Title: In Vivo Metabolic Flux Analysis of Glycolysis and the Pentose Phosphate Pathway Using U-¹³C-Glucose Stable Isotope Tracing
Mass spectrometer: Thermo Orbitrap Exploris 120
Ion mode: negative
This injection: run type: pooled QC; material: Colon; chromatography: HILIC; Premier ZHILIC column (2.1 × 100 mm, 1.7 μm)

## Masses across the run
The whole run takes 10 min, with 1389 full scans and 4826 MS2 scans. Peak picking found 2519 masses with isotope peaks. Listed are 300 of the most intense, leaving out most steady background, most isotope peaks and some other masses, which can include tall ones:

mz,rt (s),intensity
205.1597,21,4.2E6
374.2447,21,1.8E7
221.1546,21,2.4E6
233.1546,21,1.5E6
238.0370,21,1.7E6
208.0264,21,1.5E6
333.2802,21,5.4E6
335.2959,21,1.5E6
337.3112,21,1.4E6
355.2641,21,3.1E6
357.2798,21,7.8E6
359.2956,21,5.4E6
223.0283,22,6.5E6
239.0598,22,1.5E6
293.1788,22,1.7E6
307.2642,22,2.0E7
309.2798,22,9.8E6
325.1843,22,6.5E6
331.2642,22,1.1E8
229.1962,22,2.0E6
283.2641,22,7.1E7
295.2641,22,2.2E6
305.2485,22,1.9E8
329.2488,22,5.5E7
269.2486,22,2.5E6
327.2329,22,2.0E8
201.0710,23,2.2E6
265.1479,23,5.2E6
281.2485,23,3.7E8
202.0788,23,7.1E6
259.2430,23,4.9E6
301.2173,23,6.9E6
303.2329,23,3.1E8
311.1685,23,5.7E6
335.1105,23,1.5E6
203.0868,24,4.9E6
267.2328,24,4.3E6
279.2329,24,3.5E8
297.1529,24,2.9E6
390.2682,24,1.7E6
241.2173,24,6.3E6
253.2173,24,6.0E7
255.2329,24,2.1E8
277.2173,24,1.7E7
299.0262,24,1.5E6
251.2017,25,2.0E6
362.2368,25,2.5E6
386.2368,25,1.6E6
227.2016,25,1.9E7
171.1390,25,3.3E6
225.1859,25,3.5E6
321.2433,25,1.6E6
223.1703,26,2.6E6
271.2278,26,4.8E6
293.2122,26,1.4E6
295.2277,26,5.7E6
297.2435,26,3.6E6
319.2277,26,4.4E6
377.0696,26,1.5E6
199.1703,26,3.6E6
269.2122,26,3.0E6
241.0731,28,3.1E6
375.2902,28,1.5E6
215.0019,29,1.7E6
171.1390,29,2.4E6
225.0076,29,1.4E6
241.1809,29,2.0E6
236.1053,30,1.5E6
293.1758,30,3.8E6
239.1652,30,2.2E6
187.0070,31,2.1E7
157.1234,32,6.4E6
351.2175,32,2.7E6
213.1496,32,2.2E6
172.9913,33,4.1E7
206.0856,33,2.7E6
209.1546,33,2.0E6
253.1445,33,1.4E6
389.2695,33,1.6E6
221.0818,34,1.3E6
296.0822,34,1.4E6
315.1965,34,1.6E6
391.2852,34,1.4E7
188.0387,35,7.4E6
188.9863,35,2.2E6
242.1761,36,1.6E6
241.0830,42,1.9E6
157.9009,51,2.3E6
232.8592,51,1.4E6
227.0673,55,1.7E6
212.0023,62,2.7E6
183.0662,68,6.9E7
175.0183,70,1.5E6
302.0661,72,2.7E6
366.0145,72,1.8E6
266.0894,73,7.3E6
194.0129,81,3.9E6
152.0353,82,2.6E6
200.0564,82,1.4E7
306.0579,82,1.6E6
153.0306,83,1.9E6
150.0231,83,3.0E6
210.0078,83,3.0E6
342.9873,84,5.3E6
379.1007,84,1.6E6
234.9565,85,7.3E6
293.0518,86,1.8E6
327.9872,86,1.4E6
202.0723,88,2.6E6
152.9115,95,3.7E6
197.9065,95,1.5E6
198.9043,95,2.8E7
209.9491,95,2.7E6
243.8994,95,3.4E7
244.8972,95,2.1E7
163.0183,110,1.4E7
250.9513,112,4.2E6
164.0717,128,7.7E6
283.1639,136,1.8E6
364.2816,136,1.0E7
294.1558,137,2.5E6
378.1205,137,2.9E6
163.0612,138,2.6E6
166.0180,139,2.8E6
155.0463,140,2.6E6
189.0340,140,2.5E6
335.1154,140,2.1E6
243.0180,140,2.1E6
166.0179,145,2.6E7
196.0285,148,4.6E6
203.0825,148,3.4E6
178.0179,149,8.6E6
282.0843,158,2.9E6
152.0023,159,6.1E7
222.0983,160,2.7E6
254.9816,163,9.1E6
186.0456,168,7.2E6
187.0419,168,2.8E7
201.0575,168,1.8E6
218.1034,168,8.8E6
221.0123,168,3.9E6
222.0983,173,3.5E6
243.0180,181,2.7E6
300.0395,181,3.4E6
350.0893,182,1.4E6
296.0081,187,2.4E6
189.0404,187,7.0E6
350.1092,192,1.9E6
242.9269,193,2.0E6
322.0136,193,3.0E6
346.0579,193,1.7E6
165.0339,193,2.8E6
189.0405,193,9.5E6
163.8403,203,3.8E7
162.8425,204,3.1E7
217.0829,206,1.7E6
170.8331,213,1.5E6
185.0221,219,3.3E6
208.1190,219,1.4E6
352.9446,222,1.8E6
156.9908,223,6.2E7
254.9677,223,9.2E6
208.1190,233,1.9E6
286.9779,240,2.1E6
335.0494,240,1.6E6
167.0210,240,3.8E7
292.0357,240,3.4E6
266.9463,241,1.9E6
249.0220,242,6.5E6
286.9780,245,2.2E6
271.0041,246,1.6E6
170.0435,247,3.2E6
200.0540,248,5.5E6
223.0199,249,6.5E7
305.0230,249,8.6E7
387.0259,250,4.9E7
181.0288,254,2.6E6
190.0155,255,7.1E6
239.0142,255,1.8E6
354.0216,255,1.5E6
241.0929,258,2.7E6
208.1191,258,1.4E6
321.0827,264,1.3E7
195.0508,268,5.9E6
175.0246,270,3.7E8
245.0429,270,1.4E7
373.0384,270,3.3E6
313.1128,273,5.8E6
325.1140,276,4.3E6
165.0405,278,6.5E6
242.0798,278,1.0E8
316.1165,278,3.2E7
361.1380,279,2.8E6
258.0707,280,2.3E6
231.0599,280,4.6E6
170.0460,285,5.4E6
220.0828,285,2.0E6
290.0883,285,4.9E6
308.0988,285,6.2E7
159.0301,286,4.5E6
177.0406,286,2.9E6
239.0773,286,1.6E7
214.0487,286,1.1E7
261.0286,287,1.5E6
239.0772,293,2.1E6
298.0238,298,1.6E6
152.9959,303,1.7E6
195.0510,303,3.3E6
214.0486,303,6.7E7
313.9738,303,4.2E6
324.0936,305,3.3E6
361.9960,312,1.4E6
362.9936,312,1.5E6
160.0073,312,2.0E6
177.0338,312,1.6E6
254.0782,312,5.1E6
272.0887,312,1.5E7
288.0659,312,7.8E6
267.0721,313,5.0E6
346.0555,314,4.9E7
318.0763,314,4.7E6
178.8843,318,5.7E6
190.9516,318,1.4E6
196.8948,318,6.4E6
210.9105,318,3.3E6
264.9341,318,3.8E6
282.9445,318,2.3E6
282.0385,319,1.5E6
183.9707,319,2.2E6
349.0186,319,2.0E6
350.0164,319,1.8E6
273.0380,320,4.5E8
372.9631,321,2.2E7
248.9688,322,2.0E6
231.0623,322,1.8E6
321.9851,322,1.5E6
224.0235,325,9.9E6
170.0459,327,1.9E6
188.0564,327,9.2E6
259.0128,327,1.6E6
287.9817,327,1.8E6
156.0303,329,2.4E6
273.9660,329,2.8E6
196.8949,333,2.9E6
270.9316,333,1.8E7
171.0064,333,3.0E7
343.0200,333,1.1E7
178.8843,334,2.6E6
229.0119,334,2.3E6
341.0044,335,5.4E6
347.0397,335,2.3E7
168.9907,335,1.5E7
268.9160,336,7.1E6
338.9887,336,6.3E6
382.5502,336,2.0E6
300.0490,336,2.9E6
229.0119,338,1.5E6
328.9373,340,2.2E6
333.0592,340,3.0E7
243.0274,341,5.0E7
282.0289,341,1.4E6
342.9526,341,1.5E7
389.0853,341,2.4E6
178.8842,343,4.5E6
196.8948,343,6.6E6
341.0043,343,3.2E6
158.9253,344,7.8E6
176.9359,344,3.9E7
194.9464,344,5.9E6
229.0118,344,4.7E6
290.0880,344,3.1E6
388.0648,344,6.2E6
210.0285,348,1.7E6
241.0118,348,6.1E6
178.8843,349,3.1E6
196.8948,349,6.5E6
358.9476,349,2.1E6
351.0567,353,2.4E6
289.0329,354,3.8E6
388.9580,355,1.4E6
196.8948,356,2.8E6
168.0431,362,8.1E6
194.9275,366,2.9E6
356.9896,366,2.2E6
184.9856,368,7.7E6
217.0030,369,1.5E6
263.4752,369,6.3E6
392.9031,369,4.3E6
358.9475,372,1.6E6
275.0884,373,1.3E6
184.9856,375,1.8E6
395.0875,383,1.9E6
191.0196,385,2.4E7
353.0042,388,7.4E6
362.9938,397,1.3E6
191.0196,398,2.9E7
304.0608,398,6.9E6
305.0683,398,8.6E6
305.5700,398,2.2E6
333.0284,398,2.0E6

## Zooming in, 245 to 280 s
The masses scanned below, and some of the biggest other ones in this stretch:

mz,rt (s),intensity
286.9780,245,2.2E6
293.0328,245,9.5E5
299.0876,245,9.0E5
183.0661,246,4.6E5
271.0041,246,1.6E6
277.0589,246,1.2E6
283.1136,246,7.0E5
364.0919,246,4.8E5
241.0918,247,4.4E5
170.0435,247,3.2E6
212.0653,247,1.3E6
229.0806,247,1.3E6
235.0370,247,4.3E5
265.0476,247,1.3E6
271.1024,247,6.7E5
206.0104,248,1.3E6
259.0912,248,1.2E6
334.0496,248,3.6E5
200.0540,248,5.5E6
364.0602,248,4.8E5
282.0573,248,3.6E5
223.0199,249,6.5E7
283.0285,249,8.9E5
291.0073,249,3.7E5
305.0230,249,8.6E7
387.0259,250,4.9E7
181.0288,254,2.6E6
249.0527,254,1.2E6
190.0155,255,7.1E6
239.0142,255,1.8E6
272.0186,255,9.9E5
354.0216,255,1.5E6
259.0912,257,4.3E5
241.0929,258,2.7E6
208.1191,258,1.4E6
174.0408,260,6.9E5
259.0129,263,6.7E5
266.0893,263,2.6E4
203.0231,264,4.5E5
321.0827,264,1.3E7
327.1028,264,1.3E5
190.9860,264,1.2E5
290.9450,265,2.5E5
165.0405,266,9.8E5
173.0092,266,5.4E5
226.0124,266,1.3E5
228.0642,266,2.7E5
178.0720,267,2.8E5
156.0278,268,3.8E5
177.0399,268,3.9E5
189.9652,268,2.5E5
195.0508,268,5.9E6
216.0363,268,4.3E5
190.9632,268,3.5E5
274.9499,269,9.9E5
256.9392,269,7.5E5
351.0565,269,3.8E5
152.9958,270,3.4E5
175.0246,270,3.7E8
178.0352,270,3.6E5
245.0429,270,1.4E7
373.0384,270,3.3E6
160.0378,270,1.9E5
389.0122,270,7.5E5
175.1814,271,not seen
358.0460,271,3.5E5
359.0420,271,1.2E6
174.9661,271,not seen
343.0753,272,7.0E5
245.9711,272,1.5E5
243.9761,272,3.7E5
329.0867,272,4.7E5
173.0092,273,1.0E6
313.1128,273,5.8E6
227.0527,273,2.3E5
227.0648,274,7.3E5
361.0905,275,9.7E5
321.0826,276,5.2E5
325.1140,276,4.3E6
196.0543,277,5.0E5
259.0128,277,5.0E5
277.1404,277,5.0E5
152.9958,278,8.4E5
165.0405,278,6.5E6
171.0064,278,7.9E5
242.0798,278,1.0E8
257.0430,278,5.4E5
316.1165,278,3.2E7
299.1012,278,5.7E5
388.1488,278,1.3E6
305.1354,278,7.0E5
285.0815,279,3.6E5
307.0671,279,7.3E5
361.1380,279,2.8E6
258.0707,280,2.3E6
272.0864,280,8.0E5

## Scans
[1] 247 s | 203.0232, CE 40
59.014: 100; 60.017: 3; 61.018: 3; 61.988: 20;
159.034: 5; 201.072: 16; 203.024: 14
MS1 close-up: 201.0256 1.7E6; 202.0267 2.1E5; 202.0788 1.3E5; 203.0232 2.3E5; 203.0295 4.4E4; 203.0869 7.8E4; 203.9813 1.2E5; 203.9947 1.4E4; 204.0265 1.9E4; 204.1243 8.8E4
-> The ion is C4H11O7S-. Another ion of the same compound would help confirm this. Estimated probability 0.90.
Annotated peaks: 59.014 = C2H3O2-; 203.024 = precursor

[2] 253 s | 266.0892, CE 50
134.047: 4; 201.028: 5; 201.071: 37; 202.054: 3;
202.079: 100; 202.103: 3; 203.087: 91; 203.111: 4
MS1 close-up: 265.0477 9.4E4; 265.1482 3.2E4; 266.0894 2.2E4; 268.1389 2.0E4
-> Ion formula probably C10H12N5O4-. Some main peaks are unassigned, so the spectrum may be mixed.

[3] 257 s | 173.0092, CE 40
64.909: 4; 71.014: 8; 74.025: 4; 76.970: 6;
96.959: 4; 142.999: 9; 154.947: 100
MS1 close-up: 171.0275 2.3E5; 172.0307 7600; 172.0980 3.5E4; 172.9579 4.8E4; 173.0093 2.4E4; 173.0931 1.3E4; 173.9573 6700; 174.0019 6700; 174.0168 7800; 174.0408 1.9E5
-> The ion is C6H5O6-. This scan alone may not settle the call. Some main peaks are unassigned, so the spectrum may be mixed. The spectrum may be mixed.

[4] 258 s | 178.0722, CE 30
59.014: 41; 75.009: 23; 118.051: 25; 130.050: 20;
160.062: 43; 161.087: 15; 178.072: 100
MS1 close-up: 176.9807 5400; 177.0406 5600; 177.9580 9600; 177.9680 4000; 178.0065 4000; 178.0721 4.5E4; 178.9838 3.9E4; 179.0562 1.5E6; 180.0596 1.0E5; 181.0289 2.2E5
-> The ion is C6H12NO5-. Estimated probability 0.99.
Annotated peaks: 59.014 = C2H3O2- (loss of C4H9NO3); 75.009 = C2H3O3- (loss of C4H9NO2); 118.051 = C4H8NO3- (loss of C2H4O2); 130.050 = C5H8NO3- (loss of CH4O2); 160.062 = C6H10NO4- (loss of H2O); 178.072 = precursor

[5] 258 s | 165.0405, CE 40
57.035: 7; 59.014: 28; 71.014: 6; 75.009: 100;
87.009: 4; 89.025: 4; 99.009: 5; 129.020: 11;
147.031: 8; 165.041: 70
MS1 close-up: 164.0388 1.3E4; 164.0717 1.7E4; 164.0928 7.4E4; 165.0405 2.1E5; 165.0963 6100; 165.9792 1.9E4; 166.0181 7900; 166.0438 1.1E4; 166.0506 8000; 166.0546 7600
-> Likely Xylonic acid, O=C(O)C(O)C(O)C(O)CO (C5H10O6, [M-H]-). Estimated probability 0.77. Likely class: Organooxygen compounds.
Annotated peaks: 57.035 = C3H5O- (loss of C2H4O5); 59.014 = C2H3O2- acetate or sugar cross-ring ion; 71.014 = C3H3O2- (loss of C2H6O4); 75.009 = C2H3O3- (loss of C3H6O3); 89.025 = C3H5O3- (loss of C2H4O3); 99.009 = C4H3O3-; 129.020 = C5H5O4- (loss of 2 H2O); 147.031 = C5H7O5- (loss of H2O); 165.041 = precursor
Chance of each structure for C5H10O6 [M-H]-: Xylonic acid, O=C(O)C(O)C(O)C(O)CO 77%; something else 23%

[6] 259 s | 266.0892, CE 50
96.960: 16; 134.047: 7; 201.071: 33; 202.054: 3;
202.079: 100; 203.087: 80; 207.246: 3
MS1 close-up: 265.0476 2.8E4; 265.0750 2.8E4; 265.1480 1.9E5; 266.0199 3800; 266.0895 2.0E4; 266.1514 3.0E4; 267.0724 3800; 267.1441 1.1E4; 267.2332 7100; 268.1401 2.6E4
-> Ion formula probably C10H12N5O4-. Some main peaks are unassigned, so the spectrum may be mixed. The spectrum may be mixed.

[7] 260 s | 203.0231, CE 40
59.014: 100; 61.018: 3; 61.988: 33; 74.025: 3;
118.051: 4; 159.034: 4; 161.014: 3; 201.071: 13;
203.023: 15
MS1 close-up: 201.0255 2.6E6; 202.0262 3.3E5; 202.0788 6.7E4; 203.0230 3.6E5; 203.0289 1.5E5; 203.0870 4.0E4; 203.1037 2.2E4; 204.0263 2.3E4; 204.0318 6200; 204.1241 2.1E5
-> Fragments with one fitting formula: 59.014 C2H3O2-. Ranked ion formulas (unconfirmed): C6H8N2O4P- 0.36.

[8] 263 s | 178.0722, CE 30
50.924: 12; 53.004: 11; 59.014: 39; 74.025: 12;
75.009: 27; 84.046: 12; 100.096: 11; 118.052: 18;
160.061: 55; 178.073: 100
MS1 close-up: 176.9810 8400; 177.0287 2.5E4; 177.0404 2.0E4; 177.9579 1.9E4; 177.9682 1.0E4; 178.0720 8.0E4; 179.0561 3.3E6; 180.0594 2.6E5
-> The ion is C6H12NO5-. Estimated probability 0.99.
Annotated peaks: 53.004 = C3HO-; 59.014 = C2H3O2- (loss of C4H9NO3); 74.025 = C2H4NO2- (loss of C4H8O3); 75.009 = C2H3O3- (loss of C4H9NO2); 84.046 = C4H6NO- (loss of C2H6O4); 118.052 = C4H8NO3- (loss of C2H4O2); 160.061 = C6H10NO4- (loss of H2O); 178.073 = precursor

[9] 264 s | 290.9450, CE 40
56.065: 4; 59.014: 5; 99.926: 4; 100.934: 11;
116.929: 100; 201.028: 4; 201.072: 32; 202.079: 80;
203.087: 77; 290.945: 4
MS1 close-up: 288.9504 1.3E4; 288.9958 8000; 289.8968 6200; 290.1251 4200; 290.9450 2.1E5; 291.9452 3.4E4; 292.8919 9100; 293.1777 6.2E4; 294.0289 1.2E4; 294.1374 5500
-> Reads as metal adduct ion. Estimated probability 0.56.

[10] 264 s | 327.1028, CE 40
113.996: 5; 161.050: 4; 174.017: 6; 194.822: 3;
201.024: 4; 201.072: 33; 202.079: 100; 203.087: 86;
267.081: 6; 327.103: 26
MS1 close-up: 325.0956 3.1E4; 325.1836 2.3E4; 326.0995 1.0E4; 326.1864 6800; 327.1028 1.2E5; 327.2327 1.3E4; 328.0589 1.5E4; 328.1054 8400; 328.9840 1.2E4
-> Ranked ion formulas (unconfirmed): C19H16FO4- 0.13.

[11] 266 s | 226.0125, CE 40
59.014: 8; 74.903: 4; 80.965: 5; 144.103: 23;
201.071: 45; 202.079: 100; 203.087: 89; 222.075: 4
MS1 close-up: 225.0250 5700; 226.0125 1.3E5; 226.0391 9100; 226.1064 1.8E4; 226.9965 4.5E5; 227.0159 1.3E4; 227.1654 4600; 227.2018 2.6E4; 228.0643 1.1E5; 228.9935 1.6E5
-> Fragments with one fitting formula: 59.014 C2H3O2-.

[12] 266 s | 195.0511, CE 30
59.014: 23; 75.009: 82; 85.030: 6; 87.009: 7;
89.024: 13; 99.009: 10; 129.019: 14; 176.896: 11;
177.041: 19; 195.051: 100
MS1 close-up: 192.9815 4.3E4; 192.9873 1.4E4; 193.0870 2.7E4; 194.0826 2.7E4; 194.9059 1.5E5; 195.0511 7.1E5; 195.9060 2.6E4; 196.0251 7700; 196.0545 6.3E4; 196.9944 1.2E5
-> C6H12O7, [M-H]-: Gluconic acid or an isomer (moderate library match). O=C(O)C(O)C(O)C(O)C(O)CO. Compound class: Organic oxygen compounds > Organooxygen compounds.
Annotated peaks: 59.014 = C2H3O2- (loss of C4H8O5); 75.009 = C2H3O3- (loss of C4H8O4); 85.030 = C4H5O2- (loss of C2H6O5); 87.009 = C3H3O3- (loss of C3H8O4); 89.024 = C3H5O3- (loss of C3H6O4); 99.009 = C4H3O3-; 129.019 = C5H5O4-; 177.041 = C6H9O6- (loss of H2O); 195.051 = precursor

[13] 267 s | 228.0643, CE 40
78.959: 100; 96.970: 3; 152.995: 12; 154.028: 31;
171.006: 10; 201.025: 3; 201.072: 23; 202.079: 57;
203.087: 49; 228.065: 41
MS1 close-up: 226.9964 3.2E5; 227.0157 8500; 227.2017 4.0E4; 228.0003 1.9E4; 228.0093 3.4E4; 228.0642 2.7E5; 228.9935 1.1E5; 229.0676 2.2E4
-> The ion is C6H15NO6P-. Estimated probability 1.00.
Annotated peaks: 78.959 = O3P- (loss of C6H15NO3); 152.995 = C3H6O5P- (loss of C3H9NO); 154.028 = C3H9NO4P- (loss of C3H6O2); 171.006 = C3H8O6P- (loss of C3H7N); 228.065 = precursor

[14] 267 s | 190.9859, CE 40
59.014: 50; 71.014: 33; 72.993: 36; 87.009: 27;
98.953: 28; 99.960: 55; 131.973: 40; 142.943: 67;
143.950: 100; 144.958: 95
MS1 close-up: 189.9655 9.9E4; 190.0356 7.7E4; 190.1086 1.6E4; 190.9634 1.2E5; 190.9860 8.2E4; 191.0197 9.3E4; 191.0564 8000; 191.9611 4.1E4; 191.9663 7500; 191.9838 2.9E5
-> Fragments with one fitting formula: 87.009 C3H3O3-, 72.993 C2HO3-, 71.014 C3H3O2-, 59.014 C2H3O2-. The spectrum may be mixed.

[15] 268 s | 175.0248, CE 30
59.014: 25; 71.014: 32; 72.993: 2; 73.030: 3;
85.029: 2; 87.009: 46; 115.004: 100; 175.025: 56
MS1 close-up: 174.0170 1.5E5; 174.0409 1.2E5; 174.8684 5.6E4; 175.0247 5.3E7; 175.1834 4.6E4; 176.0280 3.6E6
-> Level 2: Ascorbic acid | C6H8O6 | [M-H]- | O=C1OC(C(O)CO)C(O)=C1O Alternative with the same formula: OCC(O)c1oc(O)c(O)c1O. Class: Dihydrofurans.
Annotated peaks: 59.014 = C2H3O2- (loss of C4H4O4); 71.014 = C3H3O2- (loss of C3H4O4); 72.993 = C2HO3- (loss of C4H6O3); 73.030 = C3H5O2- (loss of C3H2O4); 85.029 = C4H5O2- (loss of C2H2O4); 87.009 = C3H3O3- (loss of C3H4O3); 115.004 = C4H3O4- (loss of C2H4O2); 175.025 = precursor

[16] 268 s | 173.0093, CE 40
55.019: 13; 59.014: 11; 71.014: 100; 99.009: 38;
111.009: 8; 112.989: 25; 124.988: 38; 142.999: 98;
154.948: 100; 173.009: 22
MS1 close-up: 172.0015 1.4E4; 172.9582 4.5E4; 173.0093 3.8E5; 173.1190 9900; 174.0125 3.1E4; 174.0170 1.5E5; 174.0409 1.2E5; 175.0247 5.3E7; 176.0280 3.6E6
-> Putatively Dehydroascorbic acid (C6H6O6, [M-H]-): O=C1OC(C(O)CO)C(=O)C1=O. Class: Organoheterocyclic compounds > Lactones.
Annotated peaks: 55.019 = C3H3O- (loss of C3H2O5); 59.014 = C2H3O2- acetate or sugar cross-ring ion; 71.014 = C3H3O2- (loss of C3H2O4); 99.009 = C4H3O3- (loss of C2H2O3); 111.009 = C5H3O3- (loss of CH2O3); 112.989 = C4HO4- from *C1OC(=O)C(=O)C1=O; 142.999 = C5H3O5- (loss of CH2O); 173.009 = precursor

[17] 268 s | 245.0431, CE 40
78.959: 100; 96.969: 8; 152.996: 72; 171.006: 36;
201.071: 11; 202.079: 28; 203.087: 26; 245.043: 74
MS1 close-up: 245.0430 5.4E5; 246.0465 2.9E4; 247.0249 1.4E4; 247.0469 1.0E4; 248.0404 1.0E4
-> The ion is C6H14O8P-. Estimated probability 0.99.
Annotated peaks: 78.959 = O3P- (loss of C6H14O5); 96.969 = H2O4P- (loss of C6H12O4); 152.996 = C3H6O5P- (loss of C3H8O3); 171.006 = C3H8O6P- (loss of C3H6O2); 245.043 = precursor

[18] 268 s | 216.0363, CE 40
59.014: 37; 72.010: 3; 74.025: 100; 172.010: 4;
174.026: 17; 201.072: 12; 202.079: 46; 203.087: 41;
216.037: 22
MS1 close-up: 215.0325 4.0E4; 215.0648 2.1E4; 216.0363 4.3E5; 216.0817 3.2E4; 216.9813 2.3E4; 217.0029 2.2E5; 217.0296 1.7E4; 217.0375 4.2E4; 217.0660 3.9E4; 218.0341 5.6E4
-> Losses from the precursor: C2H2O to 174.026.

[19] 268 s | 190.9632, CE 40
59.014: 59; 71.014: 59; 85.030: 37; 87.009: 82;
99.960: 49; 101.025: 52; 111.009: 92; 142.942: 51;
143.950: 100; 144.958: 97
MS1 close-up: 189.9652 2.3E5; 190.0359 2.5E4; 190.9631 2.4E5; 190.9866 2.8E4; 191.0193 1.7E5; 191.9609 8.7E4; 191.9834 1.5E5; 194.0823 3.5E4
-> Losses from the precursor: CH2O2 to 144.958.

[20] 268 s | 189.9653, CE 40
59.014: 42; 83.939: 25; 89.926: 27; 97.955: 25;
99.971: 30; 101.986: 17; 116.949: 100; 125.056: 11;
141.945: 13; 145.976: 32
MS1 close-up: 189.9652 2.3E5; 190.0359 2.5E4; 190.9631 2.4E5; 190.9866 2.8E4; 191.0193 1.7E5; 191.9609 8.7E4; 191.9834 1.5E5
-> Reads as inorganic or metal-containing ion. Estimated probability 0.80.

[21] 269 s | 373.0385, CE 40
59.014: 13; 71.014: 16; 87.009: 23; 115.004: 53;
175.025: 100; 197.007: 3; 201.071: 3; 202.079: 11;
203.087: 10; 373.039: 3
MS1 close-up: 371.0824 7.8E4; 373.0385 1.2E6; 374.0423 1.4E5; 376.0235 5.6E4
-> Comes out with scan 15, and together they fit one molecule, C6H8O6, as [M-H]- there and [2M+Na-2H]- here. The ion is then C12H14NaO12-.
Annotated peaks: 59.014 = C2H3O2-; 71.014 = C3H3O2-; 87.009 = C3H3O3-; 115.004 = C4H3O4-; 175.025 = C6H7O6- (loss of C6H7NaO6); 373.039 = precursor

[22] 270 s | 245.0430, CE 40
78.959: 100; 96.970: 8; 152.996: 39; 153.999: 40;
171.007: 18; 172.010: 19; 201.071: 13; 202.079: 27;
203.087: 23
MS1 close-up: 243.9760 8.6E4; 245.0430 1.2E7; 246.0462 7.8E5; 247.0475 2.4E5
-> The ion is C6H14O8P-. Estimated probability 0.99.
Annotated peaks: 78.959 = O3P- (loss of C6H14O5); 96.970 = H2O4P- (loss of C6H12O4); 152.996 = C3H6O5P- (loss of C3H8O3); 171.007 = C3H8O6P- (loss of C3H6O2)

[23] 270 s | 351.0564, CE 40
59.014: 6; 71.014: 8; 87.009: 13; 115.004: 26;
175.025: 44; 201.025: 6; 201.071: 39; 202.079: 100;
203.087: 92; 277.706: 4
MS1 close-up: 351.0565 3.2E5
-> Elutes with scan 15, and together they fit one molecule, C6H8O6, as [M-H]- there and [2M-H]- here. The ion is then C12H15O12-.

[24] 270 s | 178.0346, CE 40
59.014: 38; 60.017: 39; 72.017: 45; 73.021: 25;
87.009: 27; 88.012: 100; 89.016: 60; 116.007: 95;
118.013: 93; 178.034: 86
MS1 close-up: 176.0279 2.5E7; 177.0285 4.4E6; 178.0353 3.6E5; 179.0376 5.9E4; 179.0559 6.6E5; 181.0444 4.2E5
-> Losses from the precursor: C2H4O2 to 118.013. Fragments with one fitting formula: 87.009 C3H3O3-, 59.014 C2H3O2-.

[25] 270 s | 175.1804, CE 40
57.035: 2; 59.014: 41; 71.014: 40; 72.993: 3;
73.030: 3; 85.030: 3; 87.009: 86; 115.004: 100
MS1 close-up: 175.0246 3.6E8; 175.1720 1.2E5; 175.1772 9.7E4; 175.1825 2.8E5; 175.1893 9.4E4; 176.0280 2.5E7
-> Unassigned. The spectrum may be mixed.

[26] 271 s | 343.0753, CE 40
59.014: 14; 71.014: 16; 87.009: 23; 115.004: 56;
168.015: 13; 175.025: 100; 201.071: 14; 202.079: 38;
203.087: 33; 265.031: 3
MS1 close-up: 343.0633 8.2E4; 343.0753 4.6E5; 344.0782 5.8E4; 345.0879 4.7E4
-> Fragments with one fitting formula: 115.004 C4H3O4-, 87.009 C3H3O3-, 71.014 C3H3O2-, 59.014 C2H3O2-.

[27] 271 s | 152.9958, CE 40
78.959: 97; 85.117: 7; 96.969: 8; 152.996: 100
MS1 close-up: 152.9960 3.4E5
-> The ion is C3H6O5P-. Estimated probability 0.98.
Annotated peaks: 78.959 = O3P- (loss of C3H6O2); 96.969 = H2O4P- (loss of C3H4O); 152.996 = precursor

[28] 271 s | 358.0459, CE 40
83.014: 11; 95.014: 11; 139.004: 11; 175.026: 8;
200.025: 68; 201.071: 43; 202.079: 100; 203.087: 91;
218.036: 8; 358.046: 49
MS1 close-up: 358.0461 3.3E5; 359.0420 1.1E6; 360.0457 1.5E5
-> Fragments with one fitting formula: 95.014 C5H3O2-, 83.014 C4H3O2-.

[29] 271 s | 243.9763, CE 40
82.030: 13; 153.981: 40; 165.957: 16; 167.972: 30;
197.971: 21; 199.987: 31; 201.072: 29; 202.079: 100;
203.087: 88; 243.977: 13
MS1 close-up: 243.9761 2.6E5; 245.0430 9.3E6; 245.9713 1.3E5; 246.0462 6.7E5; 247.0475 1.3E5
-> Losses from the precursor: CO2 to 199.987, CH2O2 to 197.971.

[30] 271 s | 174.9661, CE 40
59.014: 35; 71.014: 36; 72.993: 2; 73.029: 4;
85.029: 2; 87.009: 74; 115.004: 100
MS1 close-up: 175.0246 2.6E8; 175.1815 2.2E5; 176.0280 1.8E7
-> Unknown.

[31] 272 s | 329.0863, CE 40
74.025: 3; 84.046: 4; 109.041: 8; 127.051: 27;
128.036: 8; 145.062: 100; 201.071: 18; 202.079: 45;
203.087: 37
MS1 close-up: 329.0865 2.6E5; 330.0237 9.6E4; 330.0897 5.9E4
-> Ranked ion formulas (unconfirmed): C13H12F3N4O3- 0.68. Top candidate: [M-H]- of C13H13F3N4O3. Under C13H12F3N4O3-: fragment formulas: 145.062 C5H9N2O3-, 128.036 C5H6NO3-, 127.051 C5H7N2O2-, 109.041 C5H5N2O-.

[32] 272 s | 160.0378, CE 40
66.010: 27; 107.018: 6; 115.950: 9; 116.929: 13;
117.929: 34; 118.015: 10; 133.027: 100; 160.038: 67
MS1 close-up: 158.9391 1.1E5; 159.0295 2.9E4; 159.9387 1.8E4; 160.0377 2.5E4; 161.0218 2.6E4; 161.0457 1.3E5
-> Ion C5H2N7-, likely [M-H]- of C5H3N7; structure open. Estimated probability 0.96.
Chance of each structure for C5H3N7 [M-H]-: N#CNc1nc(N)nc(C#N)n1 (in silico) 13%; [4-(cyanoamino)-1,3,5-triazin-2-yl]cyanamide, N#CNc1ncnc(NC#N)n1 6%; N#Cc1nnc2ncnn2c1N 4%; N#Cc1nc(-n2cnnc2)n[nH]1 (in silico) 3%; something else 74%

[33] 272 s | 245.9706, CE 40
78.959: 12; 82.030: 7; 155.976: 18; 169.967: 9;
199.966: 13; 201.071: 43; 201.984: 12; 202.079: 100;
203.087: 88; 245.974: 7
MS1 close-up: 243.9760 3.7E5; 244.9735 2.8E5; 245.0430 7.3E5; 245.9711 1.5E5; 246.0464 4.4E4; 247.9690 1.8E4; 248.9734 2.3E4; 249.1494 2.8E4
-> Losses from the precursor: CH2O2 to 199.966.

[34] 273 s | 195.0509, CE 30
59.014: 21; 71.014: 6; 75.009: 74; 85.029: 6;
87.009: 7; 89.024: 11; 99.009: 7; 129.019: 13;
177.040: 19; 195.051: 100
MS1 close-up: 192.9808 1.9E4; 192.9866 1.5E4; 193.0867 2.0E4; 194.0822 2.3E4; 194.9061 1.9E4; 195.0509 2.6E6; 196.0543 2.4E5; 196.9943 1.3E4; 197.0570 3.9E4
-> C6H12O7, [M-H]-: Gluconic acid or an isomer (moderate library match). O=C(O)C(O)C(O)C(O)C(O)CO. (Organic oxygen compounds > Organooxygen compounds).
Annotated peaks: 59.014 = C2H3O2- (loss of C4H8O5); 71.014 = C3H3O2- (loss of C3H8O5); 75.009 = C2H3O3- (loss of C4H8O4); 85.029 = C4H5O2- (loss of C2H6O5); 87.009 = C3H3O3- (loss of C3H8O4); 89.024 = C3H5O3- (loss of C3H6O4); 99.009 = C4H3O3-; 129.019 = C5H5O4-; 177.040 = C6H9O6- (loss of H2O); 195.051 = precursor

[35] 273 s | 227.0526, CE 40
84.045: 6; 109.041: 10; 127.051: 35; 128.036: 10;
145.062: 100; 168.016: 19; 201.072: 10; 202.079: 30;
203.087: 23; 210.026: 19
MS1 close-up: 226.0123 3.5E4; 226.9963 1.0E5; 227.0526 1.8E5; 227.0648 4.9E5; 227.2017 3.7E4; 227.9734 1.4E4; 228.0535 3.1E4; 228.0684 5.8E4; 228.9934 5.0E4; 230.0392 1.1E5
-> Unassigned. The spectrum may be mixed.

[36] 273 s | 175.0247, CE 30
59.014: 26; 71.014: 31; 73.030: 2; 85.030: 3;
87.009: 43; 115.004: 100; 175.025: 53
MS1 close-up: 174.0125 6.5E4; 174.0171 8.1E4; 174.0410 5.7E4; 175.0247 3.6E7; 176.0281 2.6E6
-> Level 2: Ascorbic acid | C6H8O6 | [M-H]- | C1(C(O)CO)OC(=O)C(O)=C1O The spectrum does not separate it from OCC(O)c1oc(O)c(O)c1O. Class: Organoheterocyclic compounds / Dihydrofurans.
Annotated peaks: 59.014 = C2H3O2- (loss of C4H4O4); 71.014 = C3H3O2- (loss of C3H4O4); 73.030 = C3H5O2- (loss of C3H2O4); 85.030 = C4H5O2- (loss of C2H2O4); 87.009 = C3H3O3- (loss of C3H4O3); 115.004 = C4H3O4- (loss of C2H4O2); 175.025 = precursor

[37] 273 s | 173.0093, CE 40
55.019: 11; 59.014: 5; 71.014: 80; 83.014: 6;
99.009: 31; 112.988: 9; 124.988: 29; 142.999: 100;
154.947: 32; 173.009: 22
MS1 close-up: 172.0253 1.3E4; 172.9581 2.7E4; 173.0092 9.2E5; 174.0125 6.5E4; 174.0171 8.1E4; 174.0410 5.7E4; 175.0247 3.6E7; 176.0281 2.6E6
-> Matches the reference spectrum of Dehydroascorbic acid. Formula C6H6O6, ion [M-H]-, structure O=C1OC(C(O)CO)C(=O)C1=O. Class: Organoheterocyclic compounds > Lactones.
Annotated peaks: 55.019 = C3H3O- (loss of C3H2O5); 59.014 = C2H3O2- acetate or sugar cross-ring ion; 71.014 = C3H3O2- (loss of C3H2O4); 83.014 = C4H3O2- (loss of C2H2O4); 99.009 = C4H3O3- (loss of C2H2O3); 112.988 = C4HO4- from *C1OC(=O)C(=O)C1=O; 142.999 = C5H3O5- (loss of CH2O); 173.009 = precursor

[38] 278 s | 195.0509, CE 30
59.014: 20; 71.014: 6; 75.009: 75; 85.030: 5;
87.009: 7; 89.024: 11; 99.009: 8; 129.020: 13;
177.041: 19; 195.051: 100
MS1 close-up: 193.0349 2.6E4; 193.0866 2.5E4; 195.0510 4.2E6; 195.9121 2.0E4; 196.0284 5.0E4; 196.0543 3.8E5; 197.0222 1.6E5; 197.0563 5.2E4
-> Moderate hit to Gluconic acid, O=C(O)C(O)C(O)C(O)C(O)CO; C6H12O7 as [M-H]-. The formula is firmer than the structure. (Organooxygen compounds).
Annotated peaks: 59.014 = C2H3O2- (loss of C4H8O5); 71.014 = C3H3O2- (loss of C3H8O5); 75.009 = C2H3O3- (loss of C4H8O4); 85.030 = C4H5O2- (loss of C2H6O5); 87.009 = C3H3O3- (loss of C3H8O4); 89.024 = C3H5O3- (loss of C3H6O4); 99.009 = C4H3O3-; 129.020 = C5H5O4-; 177.041 = C6H9O6- (loss of H2O); 195.051 = precursor

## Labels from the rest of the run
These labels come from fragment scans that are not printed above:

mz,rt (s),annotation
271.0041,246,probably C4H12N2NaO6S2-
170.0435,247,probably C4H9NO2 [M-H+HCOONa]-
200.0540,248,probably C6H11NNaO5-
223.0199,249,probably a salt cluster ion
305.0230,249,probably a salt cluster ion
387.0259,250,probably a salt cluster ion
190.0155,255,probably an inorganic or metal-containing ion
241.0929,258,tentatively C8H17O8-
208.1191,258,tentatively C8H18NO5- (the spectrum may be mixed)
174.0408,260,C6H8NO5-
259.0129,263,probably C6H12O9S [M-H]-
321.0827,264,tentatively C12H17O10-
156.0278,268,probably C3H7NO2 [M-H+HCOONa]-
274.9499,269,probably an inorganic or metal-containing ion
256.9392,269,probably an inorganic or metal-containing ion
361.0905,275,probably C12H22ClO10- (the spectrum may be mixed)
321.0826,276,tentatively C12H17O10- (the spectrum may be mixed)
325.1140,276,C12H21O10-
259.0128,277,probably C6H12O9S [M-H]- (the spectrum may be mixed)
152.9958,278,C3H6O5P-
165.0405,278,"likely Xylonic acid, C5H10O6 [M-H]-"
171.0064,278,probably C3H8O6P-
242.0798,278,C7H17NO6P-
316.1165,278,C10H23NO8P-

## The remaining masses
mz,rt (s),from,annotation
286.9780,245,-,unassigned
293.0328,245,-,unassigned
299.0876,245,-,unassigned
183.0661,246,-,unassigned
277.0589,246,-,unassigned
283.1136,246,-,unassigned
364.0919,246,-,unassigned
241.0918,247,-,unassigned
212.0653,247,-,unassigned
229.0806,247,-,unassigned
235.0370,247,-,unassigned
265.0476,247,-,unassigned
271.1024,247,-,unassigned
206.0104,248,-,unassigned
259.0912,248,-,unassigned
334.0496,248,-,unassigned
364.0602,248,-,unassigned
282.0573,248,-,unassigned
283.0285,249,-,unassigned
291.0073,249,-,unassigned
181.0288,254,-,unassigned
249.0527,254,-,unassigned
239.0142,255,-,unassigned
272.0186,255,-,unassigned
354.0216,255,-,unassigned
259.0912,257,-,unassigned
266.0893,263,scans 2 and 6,tentatively C10H12N5O4- (the spectrum may be mixed)
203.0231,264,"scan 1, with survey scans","probably an isotope peak of 201.0255, and not the ion that its scan alone suggests"
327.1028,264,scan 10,unassigned
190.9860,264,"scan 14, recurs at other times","unassigned (perhaps background, or a peak's tail)"
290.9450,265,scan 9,probably a metal adduct ion
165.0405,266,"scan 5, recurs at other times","likely Xylonic acid, C5H10O6 [M-H]- (perhaps background, or a peak's tail)"
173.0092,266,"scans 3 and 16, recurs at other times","putatively Dehydroascorbic acid, C6H6O6 [M-H]- (perhaps background, or a peak's tail)"
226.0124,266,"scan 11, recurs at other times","unassigned (perhaps background, or a peak's tail)"
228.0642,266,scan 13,C6H15NO6P-
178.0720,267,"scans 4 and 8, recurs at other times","C6H12NO5- (perhaps background, or a peak's tail)"
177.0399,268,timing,probably [M-H-H2O]- of the molecule that gives 195.0508 (tentatively Gluconic acid or an isomer)
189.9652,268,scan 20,probably an inorganic or metal-containing ion
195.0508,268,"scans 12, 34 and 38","tentatively Gluconic acid or an isomer, C6H12O7 [M-H]-"
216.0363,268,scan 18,unassigned
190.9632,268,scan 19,unassigned
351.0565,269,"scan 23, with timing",probably [2M-H]- of the molecule that gives 175.0246 (putatively Ascorbic acid or an isomer)
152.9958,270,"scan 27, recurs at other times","C3H6O5P- (perhaps background, or a peak's tail)"
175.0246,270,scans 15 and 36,"putatively Ascorbic acid or an isomer, C6H8O6 [M-H]-"
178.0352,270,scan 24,unassigned
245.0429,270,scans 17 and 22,C6H14O8P-
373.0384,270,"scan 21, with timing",probably [2M+Na-2H]- of the molecule that gives 175.0246 (putatively Ascorbic acid or an isomer)
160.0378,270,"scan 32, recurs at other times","probably C5H3N7 [M-H]- (perhaps background, or a peak's tail)"
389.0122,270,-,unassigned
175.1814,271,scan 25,unassigned
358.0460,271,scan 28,unassigned
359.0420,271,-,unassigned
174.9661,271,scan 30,unassigned
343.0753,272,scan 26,unassigned
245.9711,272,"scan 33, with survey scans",probably an isotope peak of 243.9761
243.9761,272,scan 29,unassigned
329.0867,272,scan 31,unassigned
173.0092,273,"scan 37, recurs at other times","putatively Dehydroascorbic acid, C6H6O6 [M-H]- (perhaps background, or a peak's tail)"
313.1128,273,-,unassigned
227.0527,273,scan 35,unassigned
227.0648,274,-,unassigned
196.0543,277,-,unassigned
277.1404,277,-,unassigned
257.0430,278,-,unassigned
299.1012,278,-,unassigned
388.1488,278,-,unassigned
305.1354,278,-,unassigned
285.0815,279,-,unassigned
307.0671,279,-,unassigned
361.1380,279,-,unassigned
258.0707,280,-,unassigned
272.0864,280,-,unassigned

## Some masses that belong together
- At 268 s, 2 masses probably come from one molecule, tentatively Gluconic acid or an isomer (C6H12O7): 195.0508 [M-H]- and 177.0399 [M-H-H2O]-.
- At 270 s, 3 masses probably come from one molecule, putatively Ascorbic acid or an isomer (C6H8O6): 175.0246 [M-H]-, 351.0565 [2M-H]- and 373.0384 [2M+Na-2H]-.